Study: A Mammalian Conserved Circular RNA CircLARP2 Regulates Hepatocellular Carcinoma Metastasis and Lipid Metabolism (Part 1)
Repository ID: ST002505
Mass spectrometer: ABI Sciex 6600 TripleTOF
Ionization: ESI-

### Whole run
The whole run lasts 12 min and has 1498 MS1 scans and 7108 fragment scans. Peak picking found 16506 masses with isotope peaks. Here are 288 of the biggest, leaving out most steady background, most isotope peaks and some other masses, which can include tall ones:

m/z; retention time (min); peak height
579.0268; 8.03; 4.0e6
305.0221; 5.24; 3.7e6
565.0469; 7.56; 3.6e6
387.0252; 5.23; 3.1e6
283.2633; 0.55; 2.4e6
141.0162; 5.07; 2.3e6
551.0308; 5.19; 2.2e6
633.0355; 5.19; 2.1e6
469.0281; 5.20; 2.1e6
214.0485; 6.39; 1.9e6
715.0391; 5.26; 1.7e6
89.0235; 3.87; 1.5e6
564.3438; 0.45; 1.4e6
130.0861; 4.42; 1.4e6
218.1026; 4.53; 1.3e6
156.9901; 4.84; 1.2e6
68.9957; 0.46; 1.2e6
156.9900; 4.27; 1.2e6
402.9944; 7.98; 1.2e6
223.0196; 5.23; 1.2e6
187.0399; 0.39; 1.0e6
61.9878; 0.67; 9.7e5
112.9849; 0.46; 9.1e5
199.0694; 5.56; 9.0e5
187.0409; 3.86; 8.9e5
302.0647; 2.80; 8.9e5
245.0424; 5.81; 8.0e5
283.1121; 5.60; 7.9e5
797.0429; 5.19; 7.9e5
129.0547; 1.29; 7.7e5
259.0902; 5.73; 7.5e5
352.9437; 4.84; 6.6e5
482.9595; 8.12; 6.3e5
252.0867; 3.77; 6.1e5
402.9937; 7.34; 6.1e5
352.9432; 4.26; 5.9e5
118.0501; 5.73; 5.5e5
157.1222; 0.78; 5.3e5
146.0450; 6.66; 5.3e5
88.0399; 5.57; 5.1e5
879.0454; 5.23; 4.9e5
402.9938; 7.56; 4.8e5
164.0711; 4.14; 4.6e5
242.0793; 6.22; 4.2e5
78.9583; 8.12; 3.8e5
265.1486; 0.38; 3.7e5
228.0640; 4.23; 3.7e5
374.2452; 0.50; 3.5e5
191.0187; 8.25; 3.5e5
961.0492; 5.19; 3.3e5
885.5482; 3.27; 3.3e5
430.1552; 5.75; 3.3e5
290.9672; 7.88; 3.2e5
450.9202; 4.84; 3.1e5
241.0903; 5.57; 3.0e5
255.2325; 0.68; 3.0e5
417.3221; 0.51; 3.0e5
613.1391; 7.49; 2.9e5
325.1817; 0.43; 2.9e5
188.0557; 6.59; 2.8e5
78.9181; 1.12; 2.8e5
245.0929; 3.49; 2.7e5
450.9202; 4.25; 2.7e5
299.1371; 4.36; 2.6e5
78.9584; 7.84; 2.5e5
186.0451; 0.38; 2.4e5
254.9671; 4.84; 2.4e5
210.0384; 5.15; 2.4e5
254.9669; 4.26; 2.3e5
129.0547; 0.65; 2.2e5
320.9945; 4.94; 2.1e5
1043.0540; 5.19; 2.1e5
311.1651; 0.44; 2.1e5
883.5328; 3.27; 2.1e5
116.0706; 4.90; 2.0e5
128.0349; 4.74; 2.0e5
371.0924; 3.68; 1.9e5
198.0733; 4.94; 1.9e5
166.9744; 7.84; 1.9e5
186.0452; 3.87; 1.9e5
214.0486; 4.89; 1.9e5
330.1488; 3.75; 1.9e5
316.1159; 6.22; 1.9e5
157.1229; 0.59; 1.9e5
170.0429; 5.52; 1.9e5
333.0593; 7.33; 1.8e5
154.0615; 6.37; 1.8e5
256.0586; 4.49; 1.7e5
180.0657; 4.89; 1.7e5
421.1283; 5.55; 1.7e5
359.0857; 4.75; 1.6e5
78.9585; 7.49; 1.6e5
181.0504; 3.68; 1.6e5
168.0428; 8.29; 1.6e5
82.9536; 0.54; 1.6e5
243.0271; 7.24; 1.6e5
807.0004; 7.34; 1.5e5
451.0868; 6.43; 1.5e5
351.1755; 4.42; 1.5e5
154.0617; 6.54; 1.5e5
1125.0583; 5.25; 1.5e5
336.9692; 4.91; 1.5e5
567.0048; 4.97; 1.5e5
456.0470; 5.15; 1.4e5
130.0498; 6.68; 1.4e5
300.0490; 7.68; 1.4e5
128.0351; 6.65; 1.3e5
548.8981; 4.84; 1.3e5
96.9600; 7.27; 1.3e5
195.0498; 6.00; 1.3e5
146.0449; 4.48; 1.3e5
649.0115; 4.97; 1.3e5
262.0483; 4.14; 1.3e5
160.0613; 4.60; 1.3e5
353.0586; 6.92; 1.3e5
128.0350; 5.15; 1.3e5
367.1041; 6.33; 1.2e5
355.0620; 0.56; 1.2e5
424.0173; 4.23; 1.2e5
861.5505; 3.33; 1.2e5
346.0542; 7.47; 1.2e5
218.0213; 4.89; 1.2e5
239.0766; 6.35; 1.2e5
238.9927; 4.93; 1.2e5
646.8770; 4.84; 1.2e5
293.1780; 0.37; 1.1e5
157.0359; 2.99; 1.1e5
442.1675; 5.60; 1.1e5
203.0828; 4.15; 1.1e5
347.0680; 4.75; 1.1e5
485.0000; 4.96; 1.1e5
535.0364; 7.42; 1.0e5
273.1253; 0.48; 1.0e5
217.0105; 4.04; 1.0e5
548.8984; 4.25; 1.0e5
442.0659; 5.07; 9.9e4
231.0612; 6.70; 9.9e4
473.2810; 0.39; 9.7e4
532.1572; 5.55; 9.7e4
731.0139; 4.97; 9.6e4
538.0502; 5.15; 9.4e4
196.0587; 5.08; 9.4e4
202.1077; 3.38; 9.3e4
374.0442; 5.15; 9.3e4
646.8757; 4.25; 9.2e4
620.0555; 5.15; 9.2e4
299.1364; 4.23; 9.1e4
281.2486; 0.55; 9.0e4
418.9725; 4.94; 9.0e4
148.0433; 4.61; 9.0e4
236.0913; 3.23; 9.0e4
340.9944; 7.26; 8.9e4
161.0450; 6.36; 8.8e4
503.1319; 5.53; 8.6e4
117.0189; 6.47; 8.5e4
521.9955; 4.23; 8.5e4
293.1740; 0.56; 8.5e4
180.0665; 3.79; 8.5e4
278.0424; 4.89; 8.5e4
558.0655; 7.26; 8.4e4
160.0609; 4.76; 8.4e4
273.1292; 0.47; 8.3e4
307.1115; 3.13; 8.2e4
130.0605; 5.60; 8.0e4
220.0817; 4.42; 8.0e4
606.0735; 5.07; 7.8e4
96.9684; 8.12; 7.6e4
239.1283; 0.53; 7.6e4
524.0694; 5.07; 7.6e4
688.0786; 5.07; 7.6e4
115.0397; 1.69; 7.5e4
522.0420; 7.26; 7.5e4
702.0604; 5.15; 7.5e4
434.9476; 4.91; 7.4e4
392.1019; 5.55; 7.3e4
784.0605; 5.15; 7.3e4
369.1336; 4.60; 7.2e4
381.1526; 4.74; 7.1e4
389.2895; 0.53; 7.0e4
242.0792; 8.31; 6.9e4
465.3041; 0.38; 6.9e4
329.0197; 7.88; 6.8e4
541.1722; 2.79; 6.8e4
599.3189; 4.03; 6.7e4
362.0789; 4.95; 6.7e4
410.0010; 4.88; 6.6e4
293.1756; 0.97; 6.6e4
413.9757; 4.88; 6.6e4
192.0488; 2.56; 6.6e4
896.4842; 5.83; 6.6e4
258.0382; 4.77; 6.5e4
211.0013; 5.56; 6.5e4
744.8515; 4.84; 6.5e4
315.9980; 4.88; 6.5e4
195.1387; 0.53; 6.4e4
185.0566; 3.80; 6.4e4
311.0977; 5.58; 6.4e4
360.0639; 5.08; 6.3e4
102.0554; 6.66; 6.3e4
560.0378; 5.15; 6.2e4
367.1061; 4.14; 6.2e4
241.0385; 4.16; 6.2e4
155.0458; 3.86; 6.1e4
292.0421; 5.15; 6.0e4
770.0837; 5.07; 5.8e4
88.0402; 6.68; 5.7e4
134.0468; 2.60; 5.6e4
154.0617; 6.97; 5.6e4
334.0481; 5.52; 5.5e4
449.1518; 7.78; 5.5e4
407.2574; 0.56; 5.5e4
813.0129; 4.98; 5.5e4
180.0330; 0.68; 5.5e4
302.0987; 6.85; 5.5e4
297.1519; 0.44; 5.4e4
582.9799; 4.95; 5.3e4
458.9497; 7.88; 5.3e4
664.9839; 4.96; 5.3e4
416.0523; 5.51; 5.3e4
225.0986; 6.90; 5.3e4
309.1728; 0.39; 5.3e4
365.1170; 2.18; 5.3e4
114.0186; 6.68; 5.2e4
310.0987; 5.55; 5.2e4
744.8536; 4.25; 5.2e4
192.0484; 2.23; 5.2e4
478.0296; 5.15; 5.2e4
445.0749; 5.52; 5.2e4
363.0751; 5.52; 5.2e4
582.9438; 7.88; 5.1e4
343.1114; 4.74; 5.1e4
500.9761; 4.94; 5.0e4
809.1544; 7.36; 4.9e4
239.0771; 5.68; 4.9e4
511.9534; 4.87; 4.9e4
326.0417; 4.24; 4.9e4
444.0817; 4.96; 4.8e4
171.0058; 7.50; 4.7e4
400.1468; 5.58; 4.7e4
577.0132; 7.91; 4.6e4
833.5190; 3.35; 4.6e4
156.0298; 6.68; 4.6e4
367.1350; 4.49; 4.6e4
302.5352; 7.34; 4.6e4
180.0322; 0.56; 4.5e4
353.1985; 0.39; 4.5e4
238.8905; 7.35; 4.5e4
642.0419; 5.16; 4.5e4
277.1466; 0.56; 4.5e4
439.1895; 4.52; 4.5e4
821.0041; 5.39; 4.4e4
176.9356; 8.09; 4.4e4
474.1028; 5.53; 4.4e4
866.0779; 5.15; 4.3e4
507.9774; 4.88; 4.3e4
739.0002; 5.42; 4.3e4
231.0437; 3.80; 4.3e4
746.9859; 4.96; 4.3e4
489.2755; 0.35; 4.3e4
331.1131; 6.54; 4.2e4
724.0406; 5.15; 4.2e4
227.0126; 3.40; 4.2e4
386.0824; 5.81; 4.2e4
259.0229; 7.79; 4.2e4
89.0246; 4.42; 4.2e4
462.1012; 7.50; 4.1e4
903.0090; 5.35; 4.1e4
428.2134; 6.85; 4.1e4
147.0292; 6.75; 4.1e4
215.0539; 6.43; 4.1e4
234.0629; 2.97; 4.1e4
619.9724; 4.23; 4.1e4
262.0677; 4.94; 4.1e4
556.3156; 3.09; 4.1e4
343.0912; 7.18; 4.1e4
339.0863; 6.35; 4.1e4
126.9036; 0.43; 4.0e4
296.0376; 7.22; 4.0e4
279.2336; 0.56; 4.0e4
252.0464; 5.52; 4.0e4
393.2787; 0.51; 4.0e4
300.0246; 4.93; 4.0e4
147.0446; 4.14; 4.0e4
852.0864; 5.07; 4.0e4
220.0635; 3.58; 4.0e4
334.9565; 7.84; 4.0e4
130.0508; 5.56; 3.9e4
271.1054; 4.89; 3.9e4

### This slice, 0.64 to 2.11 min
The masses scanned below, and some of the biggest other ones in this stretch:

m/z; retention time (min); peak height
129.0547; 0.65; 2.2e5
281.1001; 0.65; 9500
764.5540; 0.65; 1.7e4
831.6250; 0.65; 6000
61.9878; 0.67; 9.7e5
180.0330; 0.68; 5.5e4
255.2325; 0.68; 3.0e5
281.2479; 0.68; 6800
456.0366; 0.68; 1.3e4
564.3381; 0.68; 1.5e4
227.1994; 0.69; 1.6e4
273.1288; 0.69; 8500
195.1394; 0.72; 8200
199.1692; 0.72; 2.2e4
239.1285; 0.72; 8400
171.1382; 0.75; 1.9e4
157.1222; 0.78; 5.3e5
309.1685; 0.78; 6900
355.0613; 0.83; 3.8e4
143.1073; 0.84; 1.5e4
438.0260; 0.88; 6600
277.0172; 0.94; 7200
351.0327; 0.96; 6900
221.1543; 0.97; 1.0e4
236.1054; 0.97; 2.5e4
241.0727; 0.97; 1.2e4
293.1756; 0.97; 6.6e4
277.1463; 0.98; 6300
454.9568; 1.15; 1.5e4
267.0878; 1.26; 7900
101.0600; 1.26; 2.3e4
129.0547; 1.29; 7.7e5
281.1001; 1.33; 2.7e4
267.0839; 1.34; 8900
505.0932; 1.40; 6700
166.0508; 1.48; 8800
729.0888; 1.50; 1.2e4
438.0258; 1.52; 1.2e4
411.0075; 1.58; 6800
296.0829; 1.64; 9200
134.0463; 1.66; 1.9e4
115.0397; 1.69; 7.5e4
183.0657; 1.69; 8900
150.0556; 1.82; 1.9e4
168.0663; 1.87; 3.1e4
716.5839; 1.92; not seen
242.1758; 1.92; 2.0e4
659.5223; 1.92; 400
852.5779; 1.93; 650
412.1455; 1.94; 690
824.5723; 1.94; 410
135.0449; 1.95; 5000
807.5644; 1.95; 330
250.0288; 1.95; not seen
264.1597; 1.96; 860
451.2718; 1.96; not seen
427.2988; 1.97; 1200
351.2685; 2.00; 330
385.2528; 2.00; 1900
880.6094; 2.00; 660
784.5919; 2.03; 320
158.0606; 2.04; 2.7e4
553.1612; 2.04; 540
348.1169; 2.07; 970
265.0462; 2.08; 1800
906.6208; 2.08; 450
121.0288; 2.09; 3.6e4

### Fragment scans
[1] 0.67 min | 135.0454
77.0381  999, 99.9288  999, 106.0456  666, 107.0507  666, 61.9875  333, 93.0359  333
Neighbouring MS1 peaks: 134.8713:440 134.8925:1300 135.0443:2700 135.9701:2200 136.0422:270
The ion is C8H7O2-. Much of the strong signal is not assigned to this ion.

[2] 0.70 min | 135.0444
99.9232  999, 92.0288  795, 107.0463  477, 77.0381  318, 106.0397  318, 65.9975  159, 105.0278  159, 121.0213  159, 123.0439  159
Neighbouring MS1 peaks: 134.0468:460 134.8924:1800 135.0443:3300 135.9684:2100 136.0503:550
Likely formula C8H8O2 ([M-H]-, ion C8H7O2-). Much of the strong signal is not assigned to this ion.

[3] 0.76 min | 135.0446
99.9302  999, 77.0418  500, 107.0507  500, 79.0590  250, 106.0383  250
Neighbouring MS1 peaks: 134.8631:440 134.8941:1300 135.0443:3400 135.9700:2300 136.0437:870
Likely formula C8H8O2 ([M-H]-, ion C8H7O2-). Much of the strong signal is not assigned to this ion.

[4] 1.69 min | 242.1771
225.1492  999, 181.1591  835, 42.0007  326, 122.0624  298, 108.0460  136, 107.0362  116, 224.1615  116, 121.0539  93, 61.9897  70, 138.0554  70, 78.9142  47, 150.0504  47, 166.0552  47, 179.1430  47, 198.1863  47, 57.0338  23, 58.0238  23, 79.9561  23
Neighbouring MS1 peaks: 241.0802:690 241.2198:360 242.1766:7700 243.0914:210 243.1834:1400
Likely formula C13H25NO3 ([M-H]-, ion C13H24NO3-). (p = 0.92).
Chance of each structure for C13H25NO3 [M-H]-:
- 13-amino-13-oxotridecanoic acid, NC(=O)CCCCCCCCCCCC(=O)O (in silico): 0.17
- other: 0.83
Peak assignments:
- 225.1492: C13H21O3- (loss of NH3)
- 198.1863: C12H24NO- (loss of CO2)
- 181.1591: C12H21O- (loss of CH3NO2)
- 179.1430: C12H19O- (loss of CH5NO2)
- 122.0624: C7H8NO-
- 108.0460: C6H6NO-

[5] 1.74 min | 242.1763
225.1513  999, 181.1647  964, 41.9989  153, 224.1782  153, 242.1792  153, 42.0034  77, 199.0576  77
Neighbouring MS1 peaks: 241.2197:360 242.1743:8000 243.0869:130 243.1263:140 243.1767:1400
Likely formula C13H25NO3 ([M-H]-, ion C13H24NO3-). (p = 0.94).
Chance of each structure for C13H25NO3 [M-H]-:
- 13-amino-13-oxotridecanoic acid, NC(=O)CCCCCCCCCCCC(=O)O (in silico): 0.16
- other: 0.84
Peak assignments:
- 225.1513: C13H21O3- (loss of NH3)
- 41.9989: CNO-

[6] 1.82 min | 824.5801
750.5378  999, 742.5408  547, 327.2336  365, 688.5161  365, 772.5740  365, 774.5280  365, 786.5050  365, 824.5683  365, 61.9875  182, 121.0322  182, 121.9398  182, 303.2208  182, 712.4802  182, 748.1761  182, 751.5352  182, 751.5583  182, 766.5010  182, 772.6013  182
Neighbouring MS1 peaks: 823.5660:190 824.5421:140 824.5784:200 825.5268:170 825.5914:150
Best ion formula, uncertain: C46H83NO9P-. This ion alone may not settle the call. The spectrum may be mixed.

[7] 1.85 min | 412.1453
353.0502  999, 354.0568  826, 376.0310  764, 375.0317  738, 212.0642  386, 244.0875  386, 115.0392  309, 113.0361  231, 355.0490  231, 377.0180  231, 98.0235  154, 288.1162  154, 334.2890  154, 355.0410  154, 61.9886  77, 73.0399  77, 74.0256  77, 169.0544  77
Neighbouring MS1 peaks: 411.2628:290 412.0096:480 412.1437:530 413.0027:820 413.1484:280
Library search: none. No confident formula. Low-mass fragments fit 74.0256 C2H4NO2-, 73.0399 C2H5N2O-. The spectrum may be mixed.

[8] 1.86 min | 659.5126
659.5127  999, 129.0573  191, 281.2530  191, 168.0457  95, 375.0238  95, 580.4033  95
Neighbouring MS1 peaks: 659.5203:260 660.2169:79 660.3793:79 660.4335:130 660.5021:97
A weak lead: SM 31:1;O2, C36H73N2O6P, [M-H]-.

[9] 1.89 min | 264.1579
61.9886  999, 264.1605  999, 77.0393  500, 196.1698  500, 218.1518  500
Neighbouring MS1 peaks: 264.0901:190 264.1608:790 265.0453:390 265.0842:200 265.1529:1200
This mass peaks at the same time as that of scan 4, and together they fit one molecule, C13H25NO3, as [M-H]- there and [M+Na-2H]- here. The ion is then C13H23NNaO3-.
Peak assignments:
- 264.1605: C13H23NNaO3- (precursor)
- 218.1518: C12H21NNaO- (loss of CH2O2)
- 77.0393: C6H5-

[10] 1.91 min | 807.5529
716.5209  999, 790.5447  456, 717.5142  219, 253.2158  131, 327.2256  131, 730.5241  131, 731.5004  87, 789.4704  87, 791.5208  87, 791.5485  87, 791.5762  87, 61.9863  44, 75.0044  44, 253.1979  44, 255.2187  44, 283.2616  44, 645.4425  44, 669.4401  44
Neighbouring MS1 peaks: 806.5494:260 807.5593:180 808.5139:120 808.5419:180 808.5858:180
Best ion formula, uncertain: C42H81NO11P-. What was isolated is the M+1 isotope of that ion. (p = 0.57)

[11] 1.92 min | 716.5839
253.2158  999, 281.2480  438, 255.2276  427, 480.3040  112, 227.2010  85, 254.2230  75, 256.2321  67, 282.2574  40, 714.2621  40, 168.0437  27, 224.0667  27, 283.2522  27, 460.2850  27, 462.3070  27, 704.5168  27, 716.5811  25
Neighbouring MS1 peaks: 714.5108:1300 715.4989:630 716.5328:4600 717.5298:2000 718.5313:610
Best ion formula, uncertain: C44H78NO6-. (p = 0.57).
Peak assignments:
- 716.5811: C44H78NO6- (precursor)
- 281.2480: C18H33O2-
- 253.2158: C16H29O2-
- 227.2010: C14H27O2-

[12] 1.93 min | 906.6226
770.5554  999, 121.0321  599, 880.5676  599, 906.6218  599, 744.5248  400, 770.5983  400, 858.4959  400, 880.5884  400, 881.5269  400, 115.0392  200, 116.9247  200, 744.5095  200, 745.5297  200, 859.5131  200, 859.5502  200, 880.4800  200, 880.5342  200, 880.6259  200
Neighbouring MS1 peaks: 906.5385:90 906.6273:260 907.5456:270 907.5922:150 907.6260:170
Best ion formula, uncertain: C51H89NO10P-. Much of the strong signal is not assigned to this ion.

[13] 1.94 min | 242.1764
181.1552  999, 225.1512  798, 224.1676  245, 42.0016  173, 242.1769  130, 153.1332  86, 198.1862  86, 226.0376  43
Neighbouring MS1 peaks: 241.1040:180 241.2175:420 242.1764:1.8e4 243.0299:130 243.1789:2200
The ion is C13H24NO3-. A better scan would help confirm this.

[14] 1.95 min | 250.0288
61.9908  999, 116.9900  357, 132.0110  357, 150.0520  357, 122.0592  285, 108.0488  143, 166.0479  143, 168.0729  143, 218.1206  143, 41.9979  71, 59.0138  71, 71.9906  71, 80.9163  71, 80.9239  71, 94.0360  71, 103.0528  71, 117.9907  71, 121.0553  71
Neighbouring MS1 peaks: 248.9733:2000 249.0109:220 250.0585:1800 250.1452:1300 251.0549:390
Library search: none. No confident formula. Low-mass fragments fit 59.0138 C2H3O2-.

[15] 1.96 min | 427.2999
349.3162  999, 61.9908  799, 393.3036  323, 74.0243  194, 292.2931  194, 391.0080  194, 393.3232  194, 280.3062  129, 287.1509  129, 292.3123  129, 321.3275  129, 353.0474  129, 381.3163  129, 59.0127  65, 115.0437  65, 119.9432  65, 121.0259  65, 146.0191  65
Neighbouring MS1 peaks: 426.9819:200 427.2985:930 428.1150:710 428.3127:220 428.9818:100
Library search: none. No confident formula. Low-mass fragments fit 74.0243 C2H4NO2-, 59.0127 C2H3O2-. The spectrum may be mixed.

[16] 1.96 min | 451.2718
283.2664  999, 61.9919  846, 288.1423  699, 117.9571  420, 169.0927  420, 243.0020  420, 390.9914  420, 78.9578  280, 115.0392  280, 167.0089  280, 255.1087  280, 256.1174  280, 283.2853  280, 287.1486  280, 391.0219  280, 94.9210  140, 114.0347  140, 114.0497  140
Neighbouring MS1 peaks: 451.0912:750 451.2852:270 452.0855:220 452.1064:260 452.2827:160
Best ion formula, uncertain: C25H39O7-. This spectrum alone may not be enough to confirm it. Much of the strong signal is not assigned to this ion.

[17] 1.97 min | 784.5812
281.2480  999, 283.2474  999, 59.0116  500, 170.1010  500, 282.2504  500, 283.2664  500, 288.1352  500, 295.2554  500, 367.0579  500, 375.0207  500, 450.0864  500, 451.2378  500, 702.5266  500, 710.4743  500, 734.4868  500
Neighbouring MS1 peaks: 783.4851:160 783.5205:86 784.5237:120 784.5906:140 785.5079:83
Best ion formula, uncertain: C44H83NO8P-. A better scan would help confirm this.

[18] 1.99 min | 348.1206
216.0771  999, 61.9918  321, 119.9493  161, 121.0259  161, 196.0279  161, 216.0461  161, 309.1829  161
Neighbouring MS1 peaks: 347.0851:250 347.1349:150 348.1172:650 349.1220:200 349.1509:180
Best ion formula, uncertain: C16H18N3O6-. A better scan would help confirm this. (p = 0.82).
Peak assignments:
- 216.0771: C11H10N3O2- (loss of C5H8O4)
- 121.0259: C2H5N2O4-

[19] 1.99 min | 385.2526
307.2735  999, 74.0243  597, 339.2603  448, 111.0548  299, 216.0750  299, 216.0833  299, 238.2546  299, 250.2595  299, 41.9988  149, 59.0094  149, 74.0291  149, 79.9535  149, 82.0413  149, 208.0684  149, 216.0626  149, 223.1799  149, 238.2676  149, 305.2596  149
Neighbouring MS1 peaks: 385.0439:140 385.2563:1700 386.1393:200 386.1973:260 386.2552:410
Likely formula C20H38N2O3S ([M-H]-, ion C20H37N2O3S-). A better scan would help confirm this. (p = 0.80).
Peak assignments:
- 307.2735: C19H35N2O- (loss of CH2O2S)
- 305.2596: C19H33N2O- (loss of CH4O2S)
- 238.2546: C16H32N- (loss of C4H5NO3S)
- 223.1799: C13H23N2O- (loss of C7H14O2S)
- 74.0243: C2H4NO2-
- 41.9988: CNO-

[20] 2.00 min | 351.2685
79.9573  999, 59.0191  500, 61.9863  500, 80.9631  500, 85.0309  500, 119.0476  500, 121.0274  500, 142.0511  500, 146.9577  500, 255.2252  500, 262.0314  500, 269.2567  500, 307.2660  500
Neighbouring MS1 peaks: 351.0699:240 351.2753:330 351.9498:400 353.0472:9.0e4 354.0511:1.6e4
Best ion formula, uncertain: C20H35N2O3-. Possibly formed in the source. Much of the strong signal is not assigned to this ion.

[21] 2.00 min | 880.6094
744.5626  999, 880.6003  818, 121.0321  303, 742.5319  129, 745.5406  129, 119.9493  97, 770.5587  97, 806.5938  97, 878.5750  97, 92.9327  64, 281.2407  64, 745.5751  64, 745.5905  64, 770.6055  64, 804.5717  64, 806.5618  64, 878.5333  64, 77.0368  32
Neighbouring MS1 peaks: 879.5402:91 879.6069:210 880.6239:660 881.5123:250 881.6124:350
Best ion formula, uncertain: C49H87NO10P-.

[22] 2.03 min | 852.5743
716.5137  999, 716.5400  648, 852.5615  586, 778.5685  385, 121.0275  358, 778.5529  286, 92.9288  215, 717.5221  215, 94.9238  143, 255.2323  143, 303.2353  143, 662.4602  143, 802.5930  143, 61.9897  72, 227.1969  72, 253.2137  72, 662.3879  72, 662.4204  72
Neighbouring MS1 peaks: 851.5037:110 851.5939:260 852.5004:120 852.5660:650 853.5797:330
The ion is C45H84NNaO10P-. This ion alone may not settle the call. (p = 0.94).
Peak assignments:
- 778.5685: C43H82NNaO7P- (loss of C2H2O3)
- 303.2353: C20H31O2-
- 255.2323: C16H31O2-
- 253.2137: C14H30NaO2-
- 121.0275: C5H6NaO2-

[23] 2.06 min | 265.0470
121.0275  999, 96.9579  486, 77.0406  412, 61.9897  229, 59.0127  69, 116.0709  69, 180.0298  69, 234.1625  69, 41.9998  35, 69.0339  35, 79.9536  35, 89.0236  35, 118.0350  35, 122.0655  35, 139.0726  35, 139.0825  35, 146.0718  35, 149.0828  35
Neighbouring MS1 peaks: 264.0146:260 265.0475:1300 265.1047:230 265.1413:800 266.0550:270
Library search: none. No confident formula. Low-mass fragments fit 116.0709 C5H10NO2-, 77.0406 C6H5-, 59.0127 C2H3O2-. The spectrum may be mixed.

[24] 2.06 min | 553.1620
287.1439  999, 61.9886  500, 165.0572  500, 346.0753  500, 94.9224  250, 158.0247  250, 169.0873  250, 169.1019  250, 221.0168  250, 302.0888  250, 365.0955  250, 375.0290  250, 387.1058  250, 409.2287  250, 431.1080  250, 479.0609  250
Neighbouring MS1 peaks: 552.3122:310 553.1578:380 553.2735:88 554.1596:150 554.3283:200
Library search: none. Tentative formulas, best first: C31H25N2O8-, score 0.10.

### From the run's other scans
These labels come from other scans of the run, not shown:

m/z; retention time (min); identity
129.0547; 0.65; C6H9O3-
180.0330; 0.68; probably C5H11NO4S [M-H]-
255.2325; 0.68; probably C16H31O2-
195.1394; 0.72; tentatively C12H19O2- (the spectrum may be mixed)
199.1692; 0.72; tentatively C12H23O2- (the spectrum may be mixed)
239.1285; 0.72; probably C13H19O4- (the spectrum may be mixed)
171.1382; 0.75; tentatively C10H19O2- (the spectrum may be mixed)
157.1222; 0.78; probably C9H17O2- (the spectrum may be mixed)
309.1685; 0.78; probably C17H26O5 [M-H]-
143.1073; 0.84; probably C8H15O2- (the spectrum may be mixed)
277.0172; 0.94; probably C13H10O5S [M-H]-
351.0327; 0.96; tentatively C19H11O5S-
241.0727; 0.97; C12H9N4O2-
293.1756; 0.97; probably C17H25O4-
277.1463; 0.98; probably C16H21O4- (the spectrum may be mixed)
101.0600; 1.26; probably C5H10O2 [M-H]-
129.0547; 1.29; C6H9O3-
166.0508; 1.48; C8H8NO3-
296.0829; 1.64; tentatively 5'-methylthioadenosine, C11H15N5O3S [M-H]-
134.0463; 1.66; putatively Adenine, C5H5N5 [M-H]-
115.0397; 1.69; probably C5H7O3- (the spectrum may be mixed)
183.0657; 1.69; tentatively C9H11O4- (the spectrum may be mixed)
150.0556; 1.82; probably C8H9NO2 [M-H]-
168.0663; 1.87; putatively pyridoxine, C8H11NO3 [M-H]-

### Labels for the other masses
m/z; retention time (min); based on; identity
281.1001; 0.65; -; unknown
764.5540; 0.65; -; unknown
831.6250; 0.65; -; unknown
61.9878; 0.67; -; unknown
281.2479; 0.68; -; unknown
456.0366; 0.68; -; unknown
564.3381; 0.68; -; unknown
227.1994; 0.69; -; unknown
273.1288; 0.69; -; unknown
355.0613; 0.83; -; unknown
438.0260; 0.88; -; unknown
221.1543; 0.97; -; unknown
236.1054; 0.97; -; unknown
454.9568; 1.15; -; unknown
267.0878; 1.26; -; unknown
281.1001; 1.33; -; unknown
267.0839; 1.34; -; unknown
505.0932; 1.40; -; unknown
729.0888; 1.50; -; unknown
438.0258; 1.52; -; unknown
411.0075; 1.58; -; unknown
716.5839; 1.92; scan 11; tentatively C44H78NO6- (not in the survey scan, so doubtful)
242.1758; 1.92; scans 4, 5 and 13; probably C13H25NO3 [M-H]-
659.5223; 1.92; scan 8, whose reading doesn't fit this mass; unknown
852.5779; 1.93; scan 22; probably C45H84NNaO10P-
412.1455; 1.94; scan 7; unknown
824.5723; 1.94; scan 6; tentatively C46H83NO9P- (the spectrum may be mixed)
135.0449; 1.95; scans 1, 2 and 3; probably C8H8O2 [M-H]- (the spectrum may be mixed)
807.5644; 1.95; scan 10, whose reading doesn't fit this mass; unknown
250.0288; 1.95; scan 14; unknown
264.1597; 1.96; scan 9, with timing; probably [M+Na-2H]- of the molecule that gives 242.1758 (C13H25NO3)
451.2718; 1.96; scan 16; tentatively C25H39O7- (the spectrum may be mixed) (not in the survey scan, so doubtful)
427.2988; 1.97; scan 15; unknown
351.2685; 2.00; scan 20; tentatively C20H35N2O3- (the spectrum may be mixed)
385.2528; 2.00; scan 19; probably C20H38N2O3S [M-H]-
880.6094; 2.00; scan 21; tentatively C49H87NO10P-
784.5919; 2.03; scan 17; tentatively C44H83NO8P-
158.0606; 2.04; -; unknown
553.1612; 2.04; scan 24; unknown
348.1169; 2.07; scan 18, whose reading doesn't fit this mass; unknown
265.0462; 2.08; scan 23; unknown
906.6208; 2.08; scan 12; tentatively C51H89NO10P- (the spectrum may be mixed)
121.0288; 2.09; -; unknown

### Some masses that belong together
- At 1.92 min, 2 masses probably come from one molecule, C13H25NO3: 242.1758 [M-H]- and 264.1597 [M+Na-2H]-.